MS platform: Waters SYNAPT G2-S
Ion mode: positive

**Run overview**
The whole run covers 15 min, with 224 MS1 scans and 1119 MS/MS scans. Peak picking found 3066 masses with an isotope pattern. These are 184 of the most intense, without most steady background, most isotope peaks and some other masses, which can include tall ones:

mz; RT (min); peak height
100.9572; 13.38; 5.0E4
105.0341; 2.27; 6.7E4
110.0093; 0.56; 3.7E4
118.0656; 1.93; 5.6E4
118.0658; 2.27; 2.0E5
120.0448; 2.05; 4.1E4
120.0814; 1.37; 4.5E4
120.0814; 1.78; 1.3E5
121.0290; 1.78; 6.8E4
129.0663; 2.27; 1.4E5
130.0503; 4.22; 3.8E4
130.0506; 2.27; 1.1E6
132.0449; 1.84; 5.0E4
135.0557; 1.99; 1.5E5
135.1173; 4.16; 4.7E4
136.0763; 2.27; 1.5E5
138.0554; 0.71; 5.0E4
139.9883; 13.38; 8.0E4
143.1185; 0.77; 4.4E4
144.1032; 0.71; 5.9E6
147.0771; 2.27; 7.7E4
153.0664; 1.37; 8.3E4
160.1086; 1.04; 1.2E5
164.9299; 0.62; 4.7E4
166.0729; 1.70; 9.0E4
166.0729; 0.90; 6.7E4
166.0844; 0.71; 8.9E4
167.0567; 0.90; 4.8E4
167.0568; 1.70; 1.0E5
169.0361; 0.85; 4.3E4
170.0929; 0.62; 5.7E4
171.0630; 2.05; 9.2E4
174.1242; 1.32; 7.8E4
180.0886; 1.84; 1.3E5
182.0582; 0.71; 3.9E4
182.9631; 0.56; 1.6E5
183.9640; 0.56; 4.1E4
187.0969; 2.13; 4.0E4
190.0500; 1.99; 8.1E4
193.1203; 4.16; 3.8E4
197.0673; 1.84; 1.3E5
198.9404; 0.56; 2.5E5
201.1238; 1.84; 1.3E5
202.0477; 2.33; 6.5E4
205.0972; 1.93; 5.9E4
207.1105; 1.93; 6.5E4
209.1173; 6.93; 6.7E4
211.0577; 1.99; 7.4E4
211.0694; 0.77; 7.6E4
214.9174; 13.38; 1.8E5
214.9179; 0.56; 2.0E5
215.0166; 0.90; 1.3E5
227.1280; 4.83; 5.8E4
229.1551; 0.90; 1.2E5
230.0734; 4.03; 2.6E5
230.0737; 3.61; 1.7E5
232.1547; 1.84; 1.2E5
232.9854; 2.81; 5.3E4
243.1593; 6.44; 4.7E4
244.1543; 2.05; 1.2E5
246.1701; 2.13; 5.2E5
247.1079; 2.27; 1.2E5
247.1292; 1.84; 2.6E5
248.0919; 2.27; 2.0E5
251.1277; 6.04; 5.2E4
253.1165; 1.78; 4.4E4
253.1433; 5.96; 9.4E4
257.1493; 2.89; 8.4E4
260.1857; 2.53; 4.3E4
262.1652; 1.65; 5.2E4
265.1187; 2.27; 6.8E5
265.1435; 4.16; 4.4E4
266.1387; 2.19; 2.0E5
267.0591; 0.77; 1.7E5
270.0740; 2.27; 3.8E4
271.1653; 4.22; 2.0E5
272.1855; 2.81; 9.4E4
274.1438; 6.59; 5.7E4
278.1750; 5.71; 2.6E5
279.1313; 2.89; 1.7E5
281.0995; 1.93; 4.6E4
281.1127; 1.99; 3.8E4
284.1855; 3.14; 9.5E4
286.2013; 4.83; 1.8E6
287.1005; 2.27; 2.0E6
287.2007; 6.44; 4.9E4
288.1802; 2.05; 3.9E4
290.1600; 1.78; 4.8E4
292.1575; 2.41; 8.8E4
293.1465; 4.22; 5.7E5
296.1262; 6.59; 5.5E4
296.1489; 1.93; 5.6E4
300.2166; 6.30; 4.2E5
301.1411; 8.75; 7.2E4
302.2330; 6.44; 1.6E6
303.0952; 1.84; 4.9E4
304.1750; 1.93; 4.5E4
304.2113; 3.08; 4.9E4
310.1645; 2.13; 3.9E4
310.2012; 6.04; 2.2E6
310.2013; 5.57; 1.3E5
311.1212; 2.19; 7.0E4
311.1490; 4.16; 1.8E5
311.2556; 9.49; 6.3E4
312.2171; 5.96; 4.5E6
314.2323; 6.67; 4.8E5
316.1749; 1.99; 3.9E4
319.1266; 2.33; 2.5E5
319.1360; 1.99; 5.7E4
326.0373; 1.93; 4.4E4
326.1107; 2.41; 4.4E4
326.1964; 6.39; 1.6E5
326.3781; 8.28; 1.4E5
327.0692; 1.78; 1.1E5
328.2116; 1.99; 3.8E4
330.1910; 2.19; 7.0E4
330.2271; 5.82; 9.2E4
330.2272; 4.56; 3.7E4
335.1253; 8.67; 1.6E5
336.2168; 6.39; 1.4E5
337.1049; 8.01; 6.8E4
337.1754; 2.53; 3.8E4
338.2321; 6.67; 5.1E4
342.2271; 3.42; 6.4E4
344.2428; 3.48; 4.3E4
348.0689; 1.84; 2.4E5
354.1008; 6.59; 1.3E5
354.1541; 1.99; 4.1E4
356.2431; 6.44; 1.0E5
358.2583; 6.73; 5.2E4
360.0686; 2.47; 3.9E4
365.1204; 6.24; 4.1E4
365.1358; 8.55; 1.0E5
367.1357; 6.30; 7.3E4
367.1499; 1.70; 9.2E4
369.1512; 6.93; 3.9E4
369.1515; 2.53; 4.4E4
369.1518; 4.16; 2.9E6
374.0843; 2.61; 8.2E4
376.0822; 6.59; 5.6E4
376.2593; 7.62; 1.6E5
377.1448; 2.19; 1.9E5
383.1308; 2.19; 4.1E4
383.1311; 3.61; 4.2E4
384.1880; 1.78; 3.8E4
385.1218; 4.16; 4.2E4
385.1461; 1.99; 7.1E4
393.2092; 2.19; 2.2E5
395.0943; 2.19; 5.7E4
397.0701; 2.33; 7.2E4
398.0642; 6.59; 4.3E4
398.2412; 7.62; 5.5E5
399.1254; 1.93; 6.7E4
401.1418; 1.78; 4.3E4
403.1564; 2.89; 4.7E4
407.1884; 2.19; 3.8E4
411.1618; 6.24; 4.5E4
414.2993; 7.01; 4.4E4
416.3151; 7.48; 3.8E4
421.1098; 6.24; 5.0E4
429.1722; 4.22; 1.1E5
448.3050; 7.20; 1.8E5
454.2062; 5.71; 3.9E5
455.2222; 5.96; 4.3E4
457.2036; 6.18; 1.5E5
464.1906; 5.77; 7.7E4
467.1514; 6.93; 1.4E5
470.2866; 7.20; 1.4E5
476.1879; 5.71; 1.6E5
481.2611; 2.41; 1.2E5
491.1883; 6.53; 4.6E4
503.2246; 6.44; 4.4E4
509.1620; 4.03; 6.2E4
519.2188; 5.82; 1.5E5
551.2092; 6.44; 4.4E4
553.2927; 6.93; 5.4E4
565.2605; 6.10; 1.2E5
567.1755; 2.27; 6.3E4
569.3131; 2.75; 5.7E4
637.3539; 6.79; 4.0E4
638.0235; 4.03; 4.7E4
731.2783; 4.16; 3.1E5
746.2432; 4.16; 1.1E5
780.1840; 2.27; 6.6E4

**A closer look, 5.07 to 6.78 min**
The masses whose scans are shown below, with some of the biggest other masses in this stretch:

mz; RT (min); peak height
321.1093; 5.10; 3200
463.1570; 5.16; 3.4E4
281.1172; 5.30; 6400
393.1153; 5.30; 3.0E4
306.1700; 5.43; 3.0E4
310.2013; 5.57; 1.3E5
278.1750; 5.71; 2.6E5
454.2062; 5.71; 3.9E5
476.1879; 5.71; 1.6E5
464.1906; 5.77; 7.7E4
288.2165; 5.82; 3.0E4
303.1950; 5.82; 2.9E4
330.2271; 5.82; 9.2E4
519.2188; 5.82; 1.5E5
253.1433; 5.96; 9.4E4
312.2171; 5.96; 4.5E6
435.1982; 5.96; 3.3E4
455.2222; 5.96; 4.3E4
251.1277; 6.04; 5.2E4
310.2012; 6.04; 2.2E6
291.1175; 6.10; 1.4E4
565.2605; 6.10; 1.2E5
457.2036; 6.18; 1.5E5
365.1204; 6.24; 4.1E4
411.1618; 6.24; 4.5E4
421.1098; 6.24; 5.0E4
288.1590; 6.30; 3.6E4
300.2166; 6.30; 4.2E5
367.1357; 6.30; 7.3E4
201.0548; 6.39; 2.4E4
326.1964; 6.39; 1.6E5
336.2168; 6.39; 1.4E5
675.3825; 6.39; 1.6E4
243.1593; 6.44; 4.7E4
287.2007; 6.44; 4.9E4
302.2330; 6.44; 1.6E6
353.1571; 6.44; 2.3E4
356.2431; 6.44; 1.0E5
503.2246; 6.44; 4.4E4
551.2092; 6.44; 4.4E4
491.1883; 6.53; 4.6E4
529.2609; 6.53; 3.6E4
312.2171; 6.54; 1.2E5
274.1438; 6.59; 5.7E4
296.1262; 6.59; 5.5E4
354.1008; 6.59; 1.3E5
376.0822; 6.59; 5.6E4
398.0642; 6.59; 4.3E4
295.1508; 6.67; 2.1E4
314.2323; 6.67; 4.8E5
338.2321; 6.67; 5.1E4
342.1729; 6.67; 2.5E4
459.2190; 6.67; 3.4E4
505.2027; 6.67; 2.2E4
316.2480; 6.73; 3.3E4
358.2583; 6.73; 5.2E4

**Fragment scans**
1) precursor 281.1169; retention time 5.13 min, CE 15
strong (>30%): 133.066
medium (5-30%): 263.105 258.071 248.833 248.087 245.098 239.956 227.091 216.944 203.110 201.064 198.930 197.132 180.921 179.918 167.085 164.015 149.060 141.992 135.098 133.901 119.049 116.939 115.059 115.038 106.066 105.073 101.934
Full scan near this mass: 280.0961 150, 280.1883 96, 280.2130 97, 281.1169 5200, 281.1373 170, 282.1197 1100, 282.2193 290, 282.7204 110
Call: Ion formula C18H17O3+; adduct and structure open.
Possible structures for C18H18O4 [M+H-H2O]+ (probability): Enterolactone, O=C1OCC(Cc2cccc(O)c2)C1Cc1cccc(O)c1 10%; none of these 90%

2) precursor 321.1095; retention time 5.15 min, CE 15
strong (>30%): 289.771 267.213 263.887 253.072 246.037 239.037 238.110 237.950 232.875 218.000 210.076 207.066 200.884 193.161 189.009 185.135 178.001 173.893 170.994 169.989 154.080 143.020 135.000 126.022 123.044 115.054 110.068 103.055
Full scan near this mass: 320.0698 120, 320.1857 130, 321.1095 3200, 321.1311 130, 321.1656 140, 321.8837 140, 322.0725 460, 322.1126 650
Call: Ion formula C18H18NaO4+; adduct and structure open. This ion alone may not settle the call. Much of the strong signal is not assigned to this ion.

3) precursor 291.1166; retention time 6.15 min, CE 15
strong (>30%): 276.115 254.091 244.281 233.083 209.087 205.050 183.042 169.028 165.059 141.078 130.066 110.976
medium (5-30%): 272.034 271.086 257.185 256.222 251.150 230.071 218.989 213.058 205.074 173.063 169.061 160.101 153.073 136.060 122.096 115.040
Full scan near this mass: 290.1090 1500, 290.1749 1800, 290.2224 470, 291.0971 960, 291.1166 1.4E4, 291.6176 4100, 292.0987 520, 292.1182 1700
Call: Small ions: 130.066 C9H8N+. Formula: undetermined. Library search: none.

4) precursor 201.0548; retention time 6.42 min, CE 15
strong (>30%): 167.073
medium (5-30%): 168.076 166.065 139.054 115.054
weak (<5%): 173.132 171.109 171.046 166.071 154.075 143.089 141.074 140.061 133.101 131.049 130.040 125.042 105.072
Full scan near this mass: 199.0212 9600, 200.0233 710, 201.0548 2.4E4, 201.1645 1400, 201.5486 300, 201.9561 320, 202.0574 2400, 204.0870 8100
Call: Precursor loses C3H2O3 to 115.054. Best ion formula, uncertain: C12H9O3+. A better scan would help confirm this. Much of the strong signal is not assigned to this ion.

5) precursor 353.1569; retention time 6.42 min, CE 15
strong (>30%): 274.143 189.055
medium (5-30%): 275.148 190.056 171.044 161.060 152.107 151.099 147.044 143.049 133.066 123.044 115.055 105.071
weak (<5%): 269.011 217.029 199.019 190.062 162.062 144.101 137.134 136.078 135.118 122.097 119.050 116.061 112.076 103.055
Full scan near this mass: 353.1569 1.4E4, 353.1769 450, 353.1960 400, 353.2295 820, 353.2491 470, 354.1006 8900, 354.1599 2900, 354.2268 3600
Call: Small ions: 115.055 C9H7+, 105.071 C8H9+. Formula: undetermined. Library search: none.

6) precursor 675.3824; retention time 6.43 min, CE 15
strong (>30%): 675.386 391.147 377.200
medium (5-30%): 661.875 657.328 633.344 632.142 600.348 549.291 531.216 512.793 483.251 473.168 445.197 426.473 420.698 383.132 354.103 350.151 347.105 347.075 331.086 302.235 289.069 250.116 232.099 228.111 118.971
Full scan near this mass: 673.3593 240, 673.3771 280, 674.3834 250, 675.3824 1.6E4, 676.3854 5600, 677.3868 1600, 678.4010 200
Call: Precursor loses C2H5NO2 to 600.348. C34H56N2NaO10+; most likely C34H56N2O10 as [M+Na]+. No structure assigned. This ion alone may not settle the call.

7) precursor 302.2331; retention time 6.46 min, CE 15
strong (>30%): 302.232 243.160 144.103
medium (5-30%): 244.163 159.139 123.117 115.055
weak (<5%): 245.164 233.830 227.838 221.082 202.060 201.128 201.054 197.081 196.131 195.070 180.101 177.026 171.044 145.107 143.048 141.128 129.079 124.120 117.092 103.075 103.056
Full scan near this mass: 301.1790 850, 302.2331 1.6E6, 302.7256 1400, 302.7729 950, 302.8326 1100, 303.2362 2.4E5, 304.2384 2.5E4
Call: Precursor loses C3H9N to 243.160. Likely the lipid CAR 9:0 (C16H31NO4, [M+H]+).

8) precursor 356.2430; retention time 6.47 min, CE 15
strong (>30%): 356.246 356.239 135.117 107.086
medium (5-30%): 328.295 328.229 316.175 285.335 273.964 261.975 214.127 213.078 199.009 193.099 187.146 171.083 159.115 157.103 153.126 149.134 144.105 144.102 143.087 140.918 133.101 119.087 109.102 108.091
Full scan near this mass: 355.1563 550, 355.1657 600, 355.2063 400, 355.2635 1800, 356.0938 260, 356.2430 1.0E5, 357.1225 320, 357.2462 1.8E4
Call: Best ion formula, uncertain: C19H34NO5+. A better scan would help confirm this.

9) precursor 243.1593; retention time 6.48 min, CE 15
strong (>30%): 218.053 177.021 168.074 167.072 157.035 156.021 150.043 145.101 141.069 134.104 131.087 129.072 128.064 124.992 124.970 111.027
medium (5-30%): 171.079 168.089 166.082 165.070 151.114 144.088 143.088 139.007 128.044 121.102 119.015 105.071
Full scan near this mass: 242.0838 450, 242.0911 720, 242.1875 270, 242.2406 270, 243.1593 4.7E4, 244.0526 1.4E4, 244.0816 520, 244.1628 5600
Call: Comes out with scan 7, whose fragments include this mass, so it may be a piece broken off in the ion source. Going by this scan only: Small ions: 121.102 C9H13+. Formula: undetermined. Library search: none.

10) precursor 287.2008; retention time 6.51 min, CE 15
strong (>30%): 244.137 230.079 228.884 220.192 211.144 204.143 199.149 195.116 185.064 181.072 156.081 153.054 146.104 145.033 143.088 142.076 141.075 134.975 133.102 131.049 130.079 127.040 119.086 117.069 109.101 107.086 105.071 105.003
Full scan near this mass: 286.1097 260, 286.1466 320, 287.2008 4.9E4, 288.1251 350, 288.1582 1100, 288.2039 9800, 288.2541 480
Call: Best ion formula, uncertain: C19H27O2+. Much of the strong signal is not assigned to this ion.

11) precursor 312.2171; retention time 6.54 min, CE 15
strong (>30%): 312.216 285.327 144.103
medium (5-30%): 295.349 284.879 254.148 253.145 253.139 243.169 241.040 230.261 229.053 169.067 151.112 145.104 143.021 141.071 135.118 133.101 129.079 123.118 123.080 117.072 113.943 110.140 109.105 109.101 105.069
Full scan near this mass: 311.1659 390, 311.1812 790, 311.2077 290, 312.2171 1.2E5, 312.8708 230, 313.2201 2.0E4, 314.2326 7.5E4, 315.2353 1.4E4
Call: Precursor loses C3H9N to 253.145. Best ion formula, uncertain: C17H30NO4+. Likely class: Fatty Acyls.

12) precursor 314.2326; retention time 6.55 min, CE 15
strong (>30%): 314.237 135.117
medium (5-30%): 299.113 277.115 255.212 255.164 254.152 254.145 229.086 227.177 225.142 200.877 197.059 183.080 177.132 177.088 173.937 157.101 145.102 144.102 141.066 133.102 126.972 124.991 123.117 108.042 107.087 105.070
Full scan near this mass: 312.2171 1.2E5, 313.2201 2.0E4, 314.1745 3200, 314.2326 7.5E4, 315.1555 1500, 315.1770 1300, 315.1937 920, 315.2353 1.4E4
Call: Ion formula C17H32NO4+; adduct and structure open. A better scan would help confirm this.

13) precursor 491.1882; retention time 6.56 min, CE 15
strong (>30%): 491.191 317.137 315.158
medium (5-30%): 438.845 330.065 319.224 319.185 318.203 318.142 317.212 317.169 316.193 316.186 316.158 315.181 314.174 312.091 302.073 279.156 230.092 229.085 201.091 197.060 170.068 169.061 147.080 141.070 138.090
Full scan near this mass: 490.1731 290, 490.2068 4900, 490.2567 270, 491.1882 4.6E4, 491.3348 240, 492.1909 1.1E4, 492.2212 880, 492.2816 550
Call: Precursor loses C6H8O6 to 315.158. Best ion formula, uncertain: C23H32NaO10+. A better scan would help confirm this.

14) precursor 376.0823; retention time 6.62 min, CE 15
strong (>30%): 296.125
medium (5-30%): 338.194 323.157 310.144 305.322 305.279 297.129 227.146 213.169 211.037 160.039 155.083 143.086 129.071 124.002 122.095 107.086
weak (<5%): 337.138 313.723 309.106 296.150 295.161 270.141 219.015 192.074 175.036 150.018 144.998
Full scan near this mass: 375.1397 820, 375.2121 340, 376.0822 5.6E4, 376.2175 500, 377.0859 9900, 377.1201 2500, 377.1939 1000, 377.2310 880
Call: C16H19NNaO6S+; most likely C16H19NO6S as [M+Na]+. No structure assigned. This ion alone may not settle the call.

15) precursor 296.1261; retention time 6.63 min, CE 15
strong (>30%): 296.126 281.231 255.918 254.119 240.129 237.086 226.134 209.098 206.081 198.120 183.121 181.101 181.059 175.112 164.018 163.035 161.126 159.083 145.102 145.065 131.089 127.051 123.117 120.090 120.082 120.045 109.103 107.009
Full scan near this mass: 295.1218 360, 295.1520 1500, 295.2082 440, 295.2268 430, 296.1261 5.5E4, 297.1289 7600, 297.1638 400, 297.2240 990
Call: Appears at about the same time as scan 14, which has this ion among its fragments, so it may be a piece broken off in the ion source. Without that clue: Ion formula C16H19NNaO3+; adduct and structure open. This ion alone may not settle the call. Much of the strong signal is not assigned to this ion.

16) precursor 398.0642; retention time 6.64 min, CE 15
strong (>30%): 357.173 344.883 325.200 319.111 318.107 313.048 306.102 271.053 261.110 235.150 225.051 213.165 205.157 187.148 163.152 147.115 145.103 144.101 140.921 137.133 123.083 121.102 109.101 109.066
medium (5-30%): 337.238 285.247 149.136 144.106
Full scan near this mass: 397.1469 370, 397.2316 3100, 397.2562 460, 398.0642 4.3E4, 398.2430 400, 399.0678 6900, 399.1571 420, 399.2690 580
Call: Appears at about the same time as scan 14, and the two masses fit one molecule, C16H19NO6S, as [M+Na]+ there and [M+2Na-H]+ here. Going by this scan only: Precursor loses SO3 to 318.107. Small ions: 137.133 C10H17+, 121.102 C9H13+, 109.101 C8H13+, 109.066 C7H9O+. Formula: undetermined. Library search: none.

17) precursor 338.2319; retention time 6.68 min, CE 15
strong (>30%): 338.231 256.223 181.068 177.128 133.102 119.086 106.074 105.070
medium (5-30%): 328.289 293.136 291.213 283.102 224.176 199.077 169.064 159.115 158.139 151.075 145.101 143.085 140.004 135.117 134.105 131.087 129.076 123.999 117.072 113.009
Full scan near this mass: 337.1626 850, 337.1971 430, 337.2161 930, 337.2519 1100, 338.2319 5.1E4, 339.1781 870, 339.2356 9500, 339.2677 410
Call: Best ion formula, uncertain: C19H32NO4+. Much of the strong signal is not assigned to this ion.

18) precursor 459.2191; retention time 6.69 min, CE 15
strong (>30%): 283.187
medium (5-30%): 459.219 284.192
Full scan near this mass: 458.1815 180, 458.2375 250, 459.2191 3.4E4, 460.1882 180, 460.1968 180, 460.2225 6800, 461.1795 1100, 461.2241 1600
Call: Precursor loses C6H8O6 to 283.187. Best ion formula, uncertain: C20H36NaO10+.

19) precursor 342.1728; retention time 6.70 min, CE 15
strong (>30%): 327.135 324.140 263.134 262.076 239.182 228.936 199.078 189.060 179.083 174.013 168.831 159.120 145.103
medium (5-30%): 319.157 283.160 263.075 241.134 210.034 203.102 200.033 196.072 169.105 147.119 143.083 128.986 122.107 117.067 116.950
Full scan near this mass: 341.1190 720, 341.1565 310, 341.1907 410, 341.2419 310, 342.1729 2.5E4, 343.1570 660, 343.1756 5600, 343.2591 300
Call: Best ion formula, uncertain: C17H28NO4S+. A better scan would help confirm this. Much of the strong signal is not assigned to this ion.

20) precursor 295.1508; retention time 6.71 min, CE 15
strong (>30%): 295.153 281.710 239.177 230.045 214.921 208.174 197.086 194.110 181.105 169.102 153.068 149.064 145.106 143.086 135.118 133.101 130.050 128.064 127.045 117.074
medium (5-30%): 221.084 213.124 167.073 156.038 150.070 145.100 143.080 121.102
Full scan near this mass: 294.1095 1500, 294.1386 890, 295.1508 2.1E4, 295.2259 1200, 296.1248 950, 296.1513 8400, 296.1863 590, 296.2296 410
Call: Small ions: 169.102 C13H13+, 143.086 C11H11+, 135.118 C10H15+, 130.050 C5H8NO3+, 121.102 C9H13+. Formula: undetermined. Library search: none.

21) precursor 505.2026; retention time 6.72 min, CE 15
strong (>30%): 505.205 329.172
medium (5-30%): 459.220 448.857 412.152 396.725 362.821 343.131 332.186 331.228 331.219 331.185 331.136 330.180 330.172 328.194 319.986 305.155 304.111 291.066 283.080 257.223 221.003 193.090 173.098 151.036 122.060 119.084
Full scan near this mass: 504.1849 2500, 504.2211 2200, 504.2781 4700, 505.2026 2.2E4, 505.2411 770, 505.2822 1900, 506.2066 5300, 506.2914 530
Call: Precursor loses C6H8O6 to 329.172. C24H34NaO10+; most likely C24H34O10 as [M+Na]+. No structure assigned. A better scan would help confirm this.

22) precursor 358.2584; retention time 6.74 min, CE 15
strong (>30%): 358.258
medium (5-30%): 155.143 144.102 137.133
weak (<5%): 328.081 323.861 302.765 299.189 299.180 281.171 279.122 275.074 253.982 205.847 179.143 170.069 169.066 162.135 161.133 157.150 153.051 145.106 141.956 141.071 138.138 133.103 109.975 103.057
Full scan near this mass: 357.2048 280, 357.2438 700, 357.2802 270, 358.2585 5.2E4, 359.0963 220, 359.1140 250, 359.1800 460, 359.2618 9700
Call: Small ions: 161.133 C12H17+, 141.071 C11H9+, 137.133 C10H17+. Ranked ion formulas (unconfirmed): C19H36NO5+, score 0.67. If right, neutral C19H35NO5, [M+H]+. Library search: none.

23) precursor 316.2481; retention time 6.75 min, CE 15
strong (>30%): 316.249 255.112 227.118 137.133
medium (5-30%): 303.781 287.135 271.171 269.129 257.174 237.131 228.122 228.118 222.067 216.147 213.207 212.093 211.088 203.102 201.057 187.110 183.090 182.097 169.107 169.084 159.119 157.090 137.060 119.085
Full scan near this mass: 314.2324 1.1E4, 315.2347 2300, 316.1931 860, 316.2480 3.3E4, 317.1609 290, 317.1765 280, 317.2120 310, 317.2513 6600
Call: Precursor loses C3H9N to 257.174. Best ion formula, uncertain: C17H34NO4+. A better scan would help confirm this. Much of the strong signal is not assigned to this ion.

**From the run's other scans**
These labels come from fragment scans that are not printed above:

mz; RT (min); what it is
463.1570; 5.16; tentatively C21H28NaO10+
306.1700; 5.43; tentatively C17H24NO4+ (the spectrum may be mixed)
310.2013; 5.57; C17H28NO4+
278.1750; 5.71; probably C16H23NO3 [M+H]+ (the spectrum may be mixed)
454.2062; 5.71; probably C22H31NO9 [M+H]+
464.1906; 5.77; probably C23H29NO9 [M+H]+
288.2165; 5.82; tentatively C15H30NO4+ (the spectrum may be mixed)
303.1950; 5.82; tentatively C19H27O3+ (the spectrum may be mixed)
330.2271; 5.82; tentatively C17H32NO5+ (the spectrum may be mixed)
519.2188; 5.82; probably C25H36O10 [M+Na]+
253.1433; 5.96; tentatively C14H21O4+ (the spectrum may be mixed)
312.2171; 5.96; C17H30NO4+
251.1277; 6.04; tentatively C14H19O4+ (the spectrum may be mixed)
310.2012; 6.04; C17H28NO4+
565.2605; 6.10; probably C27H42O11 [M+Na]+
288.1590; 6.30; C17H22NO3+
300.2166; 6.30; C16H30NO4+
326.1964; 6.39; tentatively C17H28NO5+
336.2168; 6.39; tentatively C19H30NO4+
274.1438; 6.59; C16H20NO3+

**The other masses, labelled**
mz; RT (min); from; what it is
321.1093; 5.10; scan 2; probably C18H18NaO4+ (the spectrum may be mixed)
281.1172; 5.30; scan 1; C18H17O3+
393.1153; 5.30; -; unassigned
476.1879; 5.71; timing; probably [M+Na]+ of the molecule that gives 454.2062 (C22H31NO9)
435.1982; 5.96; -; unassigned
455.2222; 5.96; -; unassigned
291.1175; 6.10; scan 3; unassigned
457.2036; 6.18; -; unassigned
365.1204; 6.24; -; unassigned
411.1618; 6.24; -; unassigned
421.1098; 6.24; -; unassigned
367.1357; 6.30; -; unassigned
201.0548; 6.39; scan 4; tentatively C12H9O3+ (the spectrum may be mixed)
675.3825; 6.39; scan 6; probably C34H56N2O10 [M+Na]+
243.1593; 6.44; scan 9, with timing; probably an in-source fragment of the molecule that gives 302.2330 (likely CAR 9:0)
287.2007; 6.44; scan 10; tentatively C19H27O2+ (the spectrum may be mixed)
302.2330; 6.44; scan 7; likely CAR 9:0, C16H31NO4 [M+H]+
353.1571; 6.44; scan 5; unassigned
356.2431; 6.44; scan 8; tentatively C19H34NO5+
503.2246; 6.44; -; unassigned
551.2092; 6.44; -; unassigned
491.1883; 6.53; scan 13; tentatively C23H32NaO10+
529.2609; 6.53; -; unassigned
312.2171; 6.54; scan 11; tentatively C17H30NO4+
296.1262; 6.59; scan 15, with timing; C16H19NNaO3+, probably an in-source fragment of the molecule that gives 376.0822 (C16H19NO6S)
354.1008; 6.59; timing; probably [M+H]+ of the molecule that gives 376.0822 (C16H19NO6S)
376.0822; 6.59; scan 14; probably C16H19NO6S [M+Na]+
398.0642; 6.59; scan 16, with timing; probably [M+2Na-H]+ of the molecule that gives 376.0822 (C16H19NO6S)
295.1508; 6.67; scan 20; unassigned
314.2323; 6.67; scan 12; probably C17H32NO4+
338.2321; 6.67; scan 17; tentatively C19H32NO4+ (the spectrum may be mixed)
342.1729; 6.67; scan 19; tentatively C17H28NO4S+ (the spectrum may be mixed)
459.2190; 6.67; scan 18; tentatively C20H36NaO10+
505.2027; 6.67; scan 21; probably C24H34O10 [M+Na]+
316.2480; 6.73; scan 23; tentatively C17H34NO4+ (the spectrum may be mixed)
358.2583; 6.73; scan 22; unassigned

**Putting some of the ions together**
- At 5.71 min, 2 masses probably come from one molecule, C22H31NO9: 454.2062 [M+H]+ and 476.1879 [M+Na]+.
- At 6.44 min, 2 masses probably come from one molecule, likely CAR 9:0 (C16H31NO4): 302.2330 [M+H]+ and 243.1593 fragment.
- At 6.59 min, 4 masses probably come from one molecule, C16H19NO6S: 376.0822 [M+Na]+, 354.1008 [M+H]+, 398.0642 [M+2Na-H]+ and 296.1262 fragment.